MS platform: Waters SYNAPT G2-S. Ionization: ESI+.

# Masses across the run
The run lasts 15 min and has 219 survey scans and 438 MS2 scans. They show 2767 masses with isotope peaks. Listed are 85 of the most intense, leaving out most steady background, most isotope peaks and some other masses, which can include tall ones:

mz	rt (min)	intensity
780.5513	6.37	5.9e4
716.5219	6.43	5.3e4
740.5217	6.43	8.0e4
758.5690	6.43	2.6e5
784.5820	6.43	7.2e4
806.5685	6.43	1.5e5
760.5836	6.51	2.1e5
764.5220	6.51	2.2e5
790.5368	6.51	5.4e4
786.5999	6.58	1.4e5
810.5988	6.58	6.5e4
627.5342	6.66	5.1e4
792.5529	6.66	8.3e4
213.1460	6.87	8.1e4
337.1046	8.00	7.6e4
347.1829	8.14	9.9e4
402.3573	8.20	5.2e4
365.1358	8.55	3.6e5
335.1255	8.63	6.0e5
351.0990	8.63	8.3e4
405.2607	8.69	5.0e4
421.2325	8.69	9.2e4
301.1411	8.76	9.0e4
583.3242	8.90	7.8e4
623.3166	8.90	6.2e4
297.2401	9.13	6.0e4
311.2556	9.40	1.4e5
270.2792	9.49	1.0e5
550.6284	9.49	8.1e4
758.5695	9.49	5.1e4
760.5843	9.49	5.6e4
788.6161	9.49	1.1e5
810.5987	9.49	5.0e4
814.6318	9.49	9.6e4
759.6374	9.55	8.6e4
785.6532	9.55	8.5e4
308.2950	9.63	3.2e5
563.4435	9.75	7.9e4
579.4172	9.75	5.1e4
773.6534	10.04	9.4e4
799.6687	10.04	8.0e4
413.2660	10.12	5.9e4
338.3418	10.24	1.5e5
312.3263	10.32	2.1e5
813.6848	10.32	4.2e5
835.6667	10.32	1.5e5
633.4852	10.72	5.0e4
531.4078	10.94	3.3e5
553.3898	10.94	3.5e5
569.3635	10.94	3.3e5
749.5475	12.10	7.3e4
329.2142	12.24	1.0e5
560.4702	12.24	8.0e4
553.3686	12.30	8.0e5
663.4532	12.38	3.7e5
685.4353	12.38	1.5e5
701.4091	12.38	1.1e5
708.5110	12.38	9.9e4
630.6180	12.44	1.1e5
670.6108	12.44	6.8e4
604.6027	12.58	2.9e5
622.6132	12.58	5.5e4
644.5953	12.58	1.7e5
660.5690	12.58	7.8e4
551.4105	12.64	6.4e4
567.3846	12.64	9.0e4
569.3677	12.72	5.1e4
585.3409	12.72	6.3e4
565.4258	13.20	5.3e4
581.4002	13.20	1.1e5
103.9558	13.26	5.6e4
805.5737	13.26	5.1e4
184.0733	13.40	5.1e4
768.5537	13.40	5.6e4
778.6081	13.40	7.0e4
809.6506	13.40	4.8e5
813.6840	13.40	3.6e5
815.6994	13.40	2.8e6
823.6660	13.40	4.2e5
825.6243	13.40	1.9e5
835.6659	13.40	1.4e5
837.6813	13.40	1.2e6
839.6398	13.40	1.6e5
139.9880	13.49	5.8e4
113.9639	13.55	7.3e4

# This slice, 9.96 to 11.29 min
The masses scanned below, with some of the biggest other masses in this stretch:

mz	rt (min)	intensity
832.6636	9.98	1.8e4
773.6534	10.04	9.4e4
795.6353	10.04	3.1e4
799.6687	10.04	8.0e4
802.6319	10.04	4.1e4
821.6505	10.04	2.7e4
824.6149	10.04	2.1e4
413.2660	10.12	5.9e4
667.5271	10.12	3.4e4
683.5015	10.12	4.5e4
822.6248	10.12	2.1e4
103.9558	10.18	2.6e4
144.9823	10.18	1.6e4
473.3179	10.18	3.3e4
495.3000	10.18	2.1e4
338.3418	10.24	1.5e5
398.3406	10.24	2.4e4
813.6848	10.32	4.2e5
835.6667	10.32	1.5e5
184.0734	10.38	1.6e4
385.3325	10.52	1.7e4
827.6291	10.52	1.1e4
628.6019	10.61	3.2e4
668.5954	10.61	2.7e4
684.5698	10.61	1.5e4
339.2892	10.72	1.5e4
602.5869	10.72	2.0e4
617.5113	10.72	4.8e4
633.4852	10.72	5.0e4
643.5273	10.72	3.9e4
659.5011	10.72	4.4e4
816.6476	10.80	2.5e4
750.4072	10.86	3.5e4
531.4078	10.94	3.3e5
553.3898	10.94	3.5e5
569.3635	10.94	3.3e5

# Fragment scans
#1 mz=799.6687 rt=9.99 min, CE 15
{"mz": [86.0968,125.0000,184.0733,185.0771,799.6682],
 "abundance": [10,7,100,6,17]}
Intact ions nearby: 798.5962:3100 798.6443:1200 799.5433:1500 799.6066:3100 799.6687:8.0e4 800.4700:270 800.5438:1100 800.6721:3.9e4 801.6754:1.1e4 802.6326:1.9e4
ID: Ion formula C46H92N2O6P+; adduct and structure open. Estimated probability 1.00.
Peak formulas, by exact mass: 86.0968 = C5H12N+; 125.0000 = C2H6O4P+; 184.0733 = C5H15NO4P+; 799.6682 = C46H92N2O6P+ (precursor)

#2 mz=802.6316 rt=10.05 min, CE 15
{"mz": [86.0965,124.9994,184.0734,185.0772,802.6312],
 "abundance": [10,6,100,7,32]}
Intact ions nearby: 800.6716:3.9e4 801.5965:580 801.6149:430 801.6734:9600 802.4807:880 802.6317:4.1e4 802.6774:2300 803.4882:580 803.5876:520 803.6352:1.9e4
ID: Fragments are those of a phosphatidylcholine. Mass fits PC 37:1, C45H88NO8P, as [M+H]+.
Peak formulas, by exact mass: 86.0965 = C5H12N+; 124.9994 = C2H6O4P+; 184.0734 = C5H15NO4P+; 802.6312 = C45H89NO8P+ (precursor)

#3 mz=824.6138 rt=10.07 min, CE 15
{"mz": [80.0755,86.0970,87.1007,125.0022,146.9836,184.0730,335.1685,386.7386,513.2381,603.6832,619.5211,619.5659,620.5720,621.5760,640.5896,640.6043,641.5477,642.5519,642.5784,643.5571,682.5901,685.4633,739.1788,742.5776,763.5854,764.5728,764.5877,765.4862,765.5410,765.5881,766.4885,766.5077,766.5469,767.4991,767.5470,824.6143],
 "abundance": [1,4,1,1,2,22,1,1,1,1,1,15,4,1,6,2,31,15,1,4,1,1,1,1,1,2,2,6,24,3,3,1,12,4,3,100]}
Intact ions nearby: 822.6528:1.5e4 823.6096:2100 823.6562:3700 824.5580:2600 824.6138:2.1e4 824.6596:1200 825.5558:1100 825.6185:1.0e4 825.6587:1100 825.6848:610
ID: Probably PC 37:1, C45H88NO8P, as [M+Na]+. Estimated probability 0.76.
Peak formulas, by exact mass: 86.0970 = C5H12N+; 146.9836 = C4H4O4P+; 764.5877 = C43H84NNaO6P+ (C2H4O2 lost); 765.5410 = C42H79NaO8P+ (C3H9N lost); 824.6143 = C45H88NNaO8P+ (precursor)

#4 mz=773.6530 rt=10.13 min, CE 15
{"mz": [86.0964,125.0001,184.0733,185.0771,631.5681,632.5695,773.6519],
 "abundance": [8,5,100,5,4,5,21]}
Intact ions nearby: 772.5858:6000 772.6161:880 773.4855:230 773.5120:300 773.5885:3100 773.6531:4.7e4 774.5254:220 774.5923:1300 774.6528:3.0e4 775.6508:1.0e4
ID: Level 3: SM 39:1;O2 | C44H89N2O6P | [M+H]+.
Peak formulas, by exact mass: 86.0964 = C5H12N+; 125.0001 = C2H6O4P+; 184.0733 = C5H15NO4P+; 773.6519 = C44H90N2O6P+ (precursor)

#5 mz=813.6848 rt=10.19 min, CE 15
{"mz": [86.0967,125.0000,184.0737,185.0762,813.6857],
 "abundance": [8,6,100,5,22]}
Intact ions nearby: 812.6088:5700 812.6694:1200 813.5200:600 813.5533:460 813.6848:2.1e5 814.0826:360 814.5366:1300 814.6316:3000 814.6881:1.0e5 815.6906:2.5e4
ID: [M+H]+ of SM 42:2;O2, C47H93N2O6P. Estimated probability 0.99.
Peak formulas, by exact mass: 86.0967 = C5H12N+; 125.0000 = C2H6O4P+; 184.0737 = C5H15NO4P+; 813.6857 = C47H94N2O6P+ (precursor)

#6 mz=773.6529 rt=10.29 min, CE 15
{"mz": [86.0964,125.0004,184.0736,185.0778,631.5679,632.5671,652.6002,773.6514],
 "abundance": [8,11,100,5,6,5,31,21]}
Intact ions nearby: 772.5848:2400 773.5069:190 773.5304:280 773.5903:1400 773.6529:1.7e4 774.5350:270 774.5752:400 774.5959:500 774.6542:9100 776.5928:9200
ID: Fragments are those of a sphingomyelin. Mass fits SM 39:1;O2, C44H89N2O6P, as [M+H]+. Only the total of carbons and double bonds is known.
Peak formulas, by exact mass: 86.0964 = C5H12N+; 125.0004 = C2H6O4P+; 184.0736 = C5H15NO4P+; 773.6514 = C44H90N2O6P+ (precursor)

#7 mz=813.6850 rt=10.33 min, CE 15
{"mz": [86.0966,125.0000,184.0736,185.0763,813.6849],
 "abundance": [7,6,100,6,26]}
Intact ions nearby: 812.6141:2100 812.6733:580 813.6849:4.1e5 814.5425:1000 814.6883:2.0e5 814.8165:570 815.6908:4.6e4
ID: Level 3: SM 42:2;O2 | C47H93N2O6P | [M+H]+. Sum composition; the individual chains are not resolved.
Peak formulas, by exact mass: 86.0966 = C5H12N+; 125.0000 = C2H6O4P+; 184.0736 = C5H15NO4P+; 813.6849 = C47H94N2O6P+ (precursor)

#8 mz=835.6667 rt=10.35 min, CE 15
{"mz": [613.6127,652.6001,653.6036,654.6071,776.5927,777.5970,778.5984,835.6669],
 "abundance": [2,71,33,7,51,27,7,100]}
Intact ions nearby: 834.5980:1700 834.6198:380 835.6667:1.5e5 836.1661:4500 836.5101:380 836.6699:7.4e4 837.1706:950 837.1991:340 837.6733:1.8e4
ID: Elutes with scan 5, and together they fit one molecule, C47H93N2O6P, as [M+H]+ there and [M+Na]+ here. [M+Na]+ of SM 42:2;O2, C47H93N2O6P. Estimated probability 1.00.
Peak formulas, by exact mass: 776.5927 = C44H84NNaO6P+ (C3H9N lost); 835.6669 = C47H93N2NaO6P+ (precursor)

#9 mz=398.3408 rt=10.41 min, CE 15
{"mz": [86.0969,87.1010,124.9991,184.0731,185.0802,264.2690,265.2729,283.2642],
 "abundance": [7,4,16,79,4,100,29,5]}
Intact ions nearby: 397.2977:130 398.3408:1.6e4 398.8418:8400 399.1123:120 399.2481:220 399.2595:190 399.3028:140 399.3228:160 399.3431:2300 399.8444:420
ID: Likely multiply charged ion. Another ion of the same compound would help confirm this. Estimated probability 0.90.

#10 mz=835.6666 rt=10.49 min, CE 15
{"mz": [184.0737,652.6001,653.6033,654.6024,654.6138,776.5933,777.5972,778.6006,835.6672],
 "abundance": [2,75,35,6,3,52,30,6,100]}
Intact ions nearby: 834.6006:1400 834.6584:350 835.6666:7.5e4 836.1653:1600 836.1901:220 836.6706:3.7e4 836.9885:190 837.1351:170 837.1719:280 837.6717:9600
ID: This mass peaks at the same time as that of scan 5, and together they fit one molecule, C47H93N2O6P, as [M+H]+ there and [M+Na]+ here. [M+Na]+ of SM 42:2;O2, C47H93N2O6P. Estimated probability 1.00.
Peak formulas, by exact mass: 776.5933 = C44H84NNaO6P+ (C3H9N lost); 835.6672 = C47H93N2NaO6P+ (precursor)

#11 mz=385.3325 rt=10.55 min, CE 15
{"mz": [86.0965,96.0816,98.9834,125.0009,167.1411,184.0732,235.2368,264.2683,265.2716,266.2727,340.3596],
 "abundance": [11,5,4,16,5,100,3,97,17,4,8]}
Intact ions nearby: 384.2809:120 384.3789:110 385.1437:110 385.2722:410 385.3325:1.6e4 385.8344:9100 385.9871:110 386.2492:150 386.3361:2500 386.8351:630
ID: Likely multiply charged ion. Another ion of the same compound would help confirm this. Estimated probability 0.90.

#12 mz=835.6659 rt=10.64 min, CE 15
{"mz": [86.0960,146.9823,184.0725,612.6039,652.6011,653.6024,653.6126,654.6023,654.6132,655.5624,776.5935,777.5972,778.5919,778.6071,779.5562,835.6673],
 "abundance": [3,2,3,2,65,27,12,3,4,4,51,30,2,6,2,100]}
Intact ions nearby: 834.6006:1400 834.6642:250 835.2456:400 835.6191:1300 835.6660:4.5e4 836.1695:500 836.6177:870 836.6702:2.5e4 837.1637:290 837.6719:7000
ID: This mass peaks at the same time as that of scan 5, and the two masses fit one molecule, C47H93N2O6P, as [M+H]+ there and [M+Na]+ here. [M+Na]+ of SM 42:2;O2, C47H93N2O6P. Estimated probability 0.98.
Peak formulas, by exact mass: 86.0960 = C5H12N+; 776.5935 = C44H84NNaO6P+ (C3H9N lost); 778.6071 = C44H86NNaO6P+ (C3H7N lost); 835.6673 = C47H93N2NaO6P+ (precursor)

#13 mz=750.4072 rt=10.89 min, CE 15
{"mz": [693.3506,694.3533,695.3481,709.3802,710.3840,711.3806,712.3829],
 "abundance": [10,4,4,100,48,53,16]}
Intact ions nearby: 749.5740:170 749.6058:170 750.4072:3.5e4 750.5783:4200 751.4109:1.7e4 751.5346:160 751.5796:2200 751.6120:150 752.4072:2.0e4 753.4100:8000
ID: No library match. Tentative formulas, best first: C32H65NO16P+ 0.18.

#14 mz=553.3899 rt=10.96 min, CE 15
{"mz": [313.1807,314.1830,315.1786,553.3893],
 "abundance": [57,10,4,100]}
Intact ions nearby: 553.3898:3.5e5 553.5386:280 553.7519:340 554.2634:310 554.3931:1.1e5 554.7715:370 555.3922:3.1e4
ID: C30H58NaO5S+; most likely C30H58O5S as [M+Na]+. No structure assigned. Estimated probability 0.71.
Candidates for C30H58O5S [M+Na]+, with the chance of each: Didodecyl 3,3'-sulphinylbispropionate, CCCCCCCCCCCCOC(=O)CC[S+]([O-])CCC(=O)OCCCCCCCCCCCC 37%; something else 63%

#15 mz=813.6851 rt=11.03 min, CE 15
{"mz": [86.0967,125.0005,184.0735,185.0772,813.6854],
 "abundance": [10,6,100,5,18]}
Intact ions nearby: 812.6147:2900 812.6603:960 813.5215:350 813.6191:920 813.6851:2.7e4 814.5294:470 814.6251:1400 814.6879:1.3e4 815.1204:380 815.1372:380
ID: [M+H]+ of SM 42:2;O2, C47H93N2O6P (rule-based lipid annotation).
Peak formulas, by exact mass: 86.0967 = C5H12N+; 125.0005 = C2H6O4P+; 184.0735 = C5H15NO4P+; 813.6854 = C47H94N2O6P+ (precursor)

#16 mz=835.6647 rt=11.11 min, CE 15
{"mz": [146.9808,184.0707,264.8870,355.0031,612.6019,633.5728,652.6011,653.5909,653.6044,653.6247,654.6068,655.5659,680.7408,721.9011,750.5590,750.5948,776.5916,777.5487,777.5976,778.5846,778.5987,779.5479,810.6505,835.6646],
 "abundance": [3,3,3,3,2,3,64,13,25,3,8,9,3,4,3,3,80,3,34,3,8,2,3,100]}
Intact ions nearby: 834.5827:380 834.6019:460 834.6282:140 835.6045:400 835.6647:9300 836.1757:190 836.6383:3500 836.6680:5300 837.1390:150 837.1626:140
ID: This mass peaks at the same time as that of scan 5, and together they fit one molecule, C47H93N2O6P, as [M+H]+ there and [M+Na]+ here. [M+Na]+ of SM 42:2;O2, C47H93N2O6P. Estimated probability 0.96.
Peak formulas, by exact mass: 776.5916 = C44H84NNaO6P+ (C3H9N lost); 835.6646 = C47H93N2NaO6P+ (precursor)

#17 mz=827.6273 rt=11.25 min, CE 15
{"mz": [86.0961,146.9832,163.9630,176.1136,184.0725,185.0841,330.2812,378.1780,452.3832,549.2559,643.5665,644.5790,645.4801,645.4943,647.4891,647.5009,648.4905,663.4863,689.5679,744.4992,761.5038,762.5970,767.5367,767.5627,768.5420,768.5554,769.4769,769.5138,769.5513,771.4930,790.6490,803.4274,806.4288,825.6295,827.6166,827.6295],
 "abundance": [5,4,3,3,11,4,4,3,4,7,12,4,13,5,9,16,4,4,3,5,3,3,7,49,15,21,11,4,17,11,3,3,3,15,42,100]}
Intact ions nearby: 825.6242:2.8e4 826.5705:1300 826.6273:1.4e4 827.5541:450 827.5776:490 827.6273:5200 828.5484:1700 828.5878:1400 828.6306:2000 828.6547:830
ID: A weak lead: PC 38:4, C46H84NO8P, [M+NH4]+. Estimated probability 0.58.
Peak formulas, by exact mass: 86.0961 = C5H12N+; 146.9832 = C4H4O4P+; 184.0725 = C5H15NO4P+; 330.2812 = C22H36NO+; 452.3832 = C24H55NO4P+; 645.4801 = C36H70O7P+ (C10H18N2O lost); 645.4943 = C35H70N2O6P+ (C11H18O2 lost); 762.5970 = C42H85NO8P+ (C4H3N lost); 767.5627 = C44H80O8P+ (C2H8N2 lost); 768.5554 = C43H79NO8P+ (C3H9N lost); 769.5513 = C42H78N2O8P+ (C4H10 lost); 827.6295 = C46H88N2O8P+ (precursor)

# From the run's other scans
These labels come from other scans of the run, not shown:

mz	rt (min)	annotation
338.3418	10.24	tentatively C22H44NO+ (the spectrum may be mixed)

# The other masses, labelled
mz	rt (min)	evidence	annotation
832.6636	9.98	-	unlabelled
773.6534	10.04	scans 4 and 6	SM 39:1;O2, C44H89N2O6P [M+H]+
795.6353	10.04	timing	probably [M+Na]+ of the molecule that gives 773.6534 (SM 39:1;O2)
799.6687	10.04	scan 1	C46H92N2O6P+
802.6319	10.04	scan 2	PC 37:1, C45H88NO8P [M+H]+
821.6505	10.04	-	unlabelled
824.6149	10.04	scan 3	likely PC 37:1, C45H88NO8P [M+Na]+
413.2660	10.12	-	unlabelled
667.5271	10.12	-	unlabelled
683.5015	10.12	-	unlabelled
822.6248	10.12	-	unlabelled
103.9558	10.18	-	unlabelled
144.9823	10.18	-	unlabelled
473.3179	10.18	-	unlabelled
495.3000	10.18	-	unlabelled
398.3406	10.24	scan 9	probably a multiply charged ion
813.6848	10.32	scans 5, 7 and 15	SM 42:2;O2, C47H93N2O6P [M+H]+
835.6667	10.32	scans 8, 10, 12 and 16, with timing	probably [M+Na]+ of the molecule that gives 813.6848 (SM 42:2;O2)
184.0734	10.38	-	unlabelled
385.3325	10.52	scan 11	probably a multiply charged ion
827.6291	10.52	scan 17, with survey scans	probably an isotope peak of 825.6249, and not the ion that its scan alone suggests
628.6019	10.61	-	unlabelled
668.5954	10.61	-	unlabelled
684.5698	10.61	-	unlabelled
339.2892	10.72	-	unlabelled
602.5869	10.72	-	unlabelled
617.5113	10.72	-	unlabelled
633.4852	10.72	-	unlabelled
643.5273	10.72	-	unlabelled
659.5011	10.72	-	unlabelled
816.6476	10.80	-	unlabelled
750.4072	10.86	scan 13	unlabelled
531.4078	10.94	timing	probably [M+H]+ of the molecule that gives 553.3898 (C30H58O5S)
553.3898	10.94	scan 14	probably C30H58O5S [M+Na]+
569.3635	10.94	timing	probably [M+K]+ of the molecule that gives 553.3898 (C30H58O5S)

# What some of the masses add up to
- At 10.04 min, 2 masses probably come from one molecule, SM 39:1;O2 (C44H89N2O6P): 773.6534 [M+H]+ and 795.6353 [M+Na]+.
- At 10.32 min, 2 masses probably come from one molecule, SM 42:2;O2 (C47H93N2O6P): 813.6848 [M+H]+ and 835.6667 [M+Na]+.
- At 10.94 min, 3 masses probably come from one molecule, C30H58O5S: 553.3898 [M+Na]+, 531.4078 [M+H]+ and 569.3635 [M+K]+.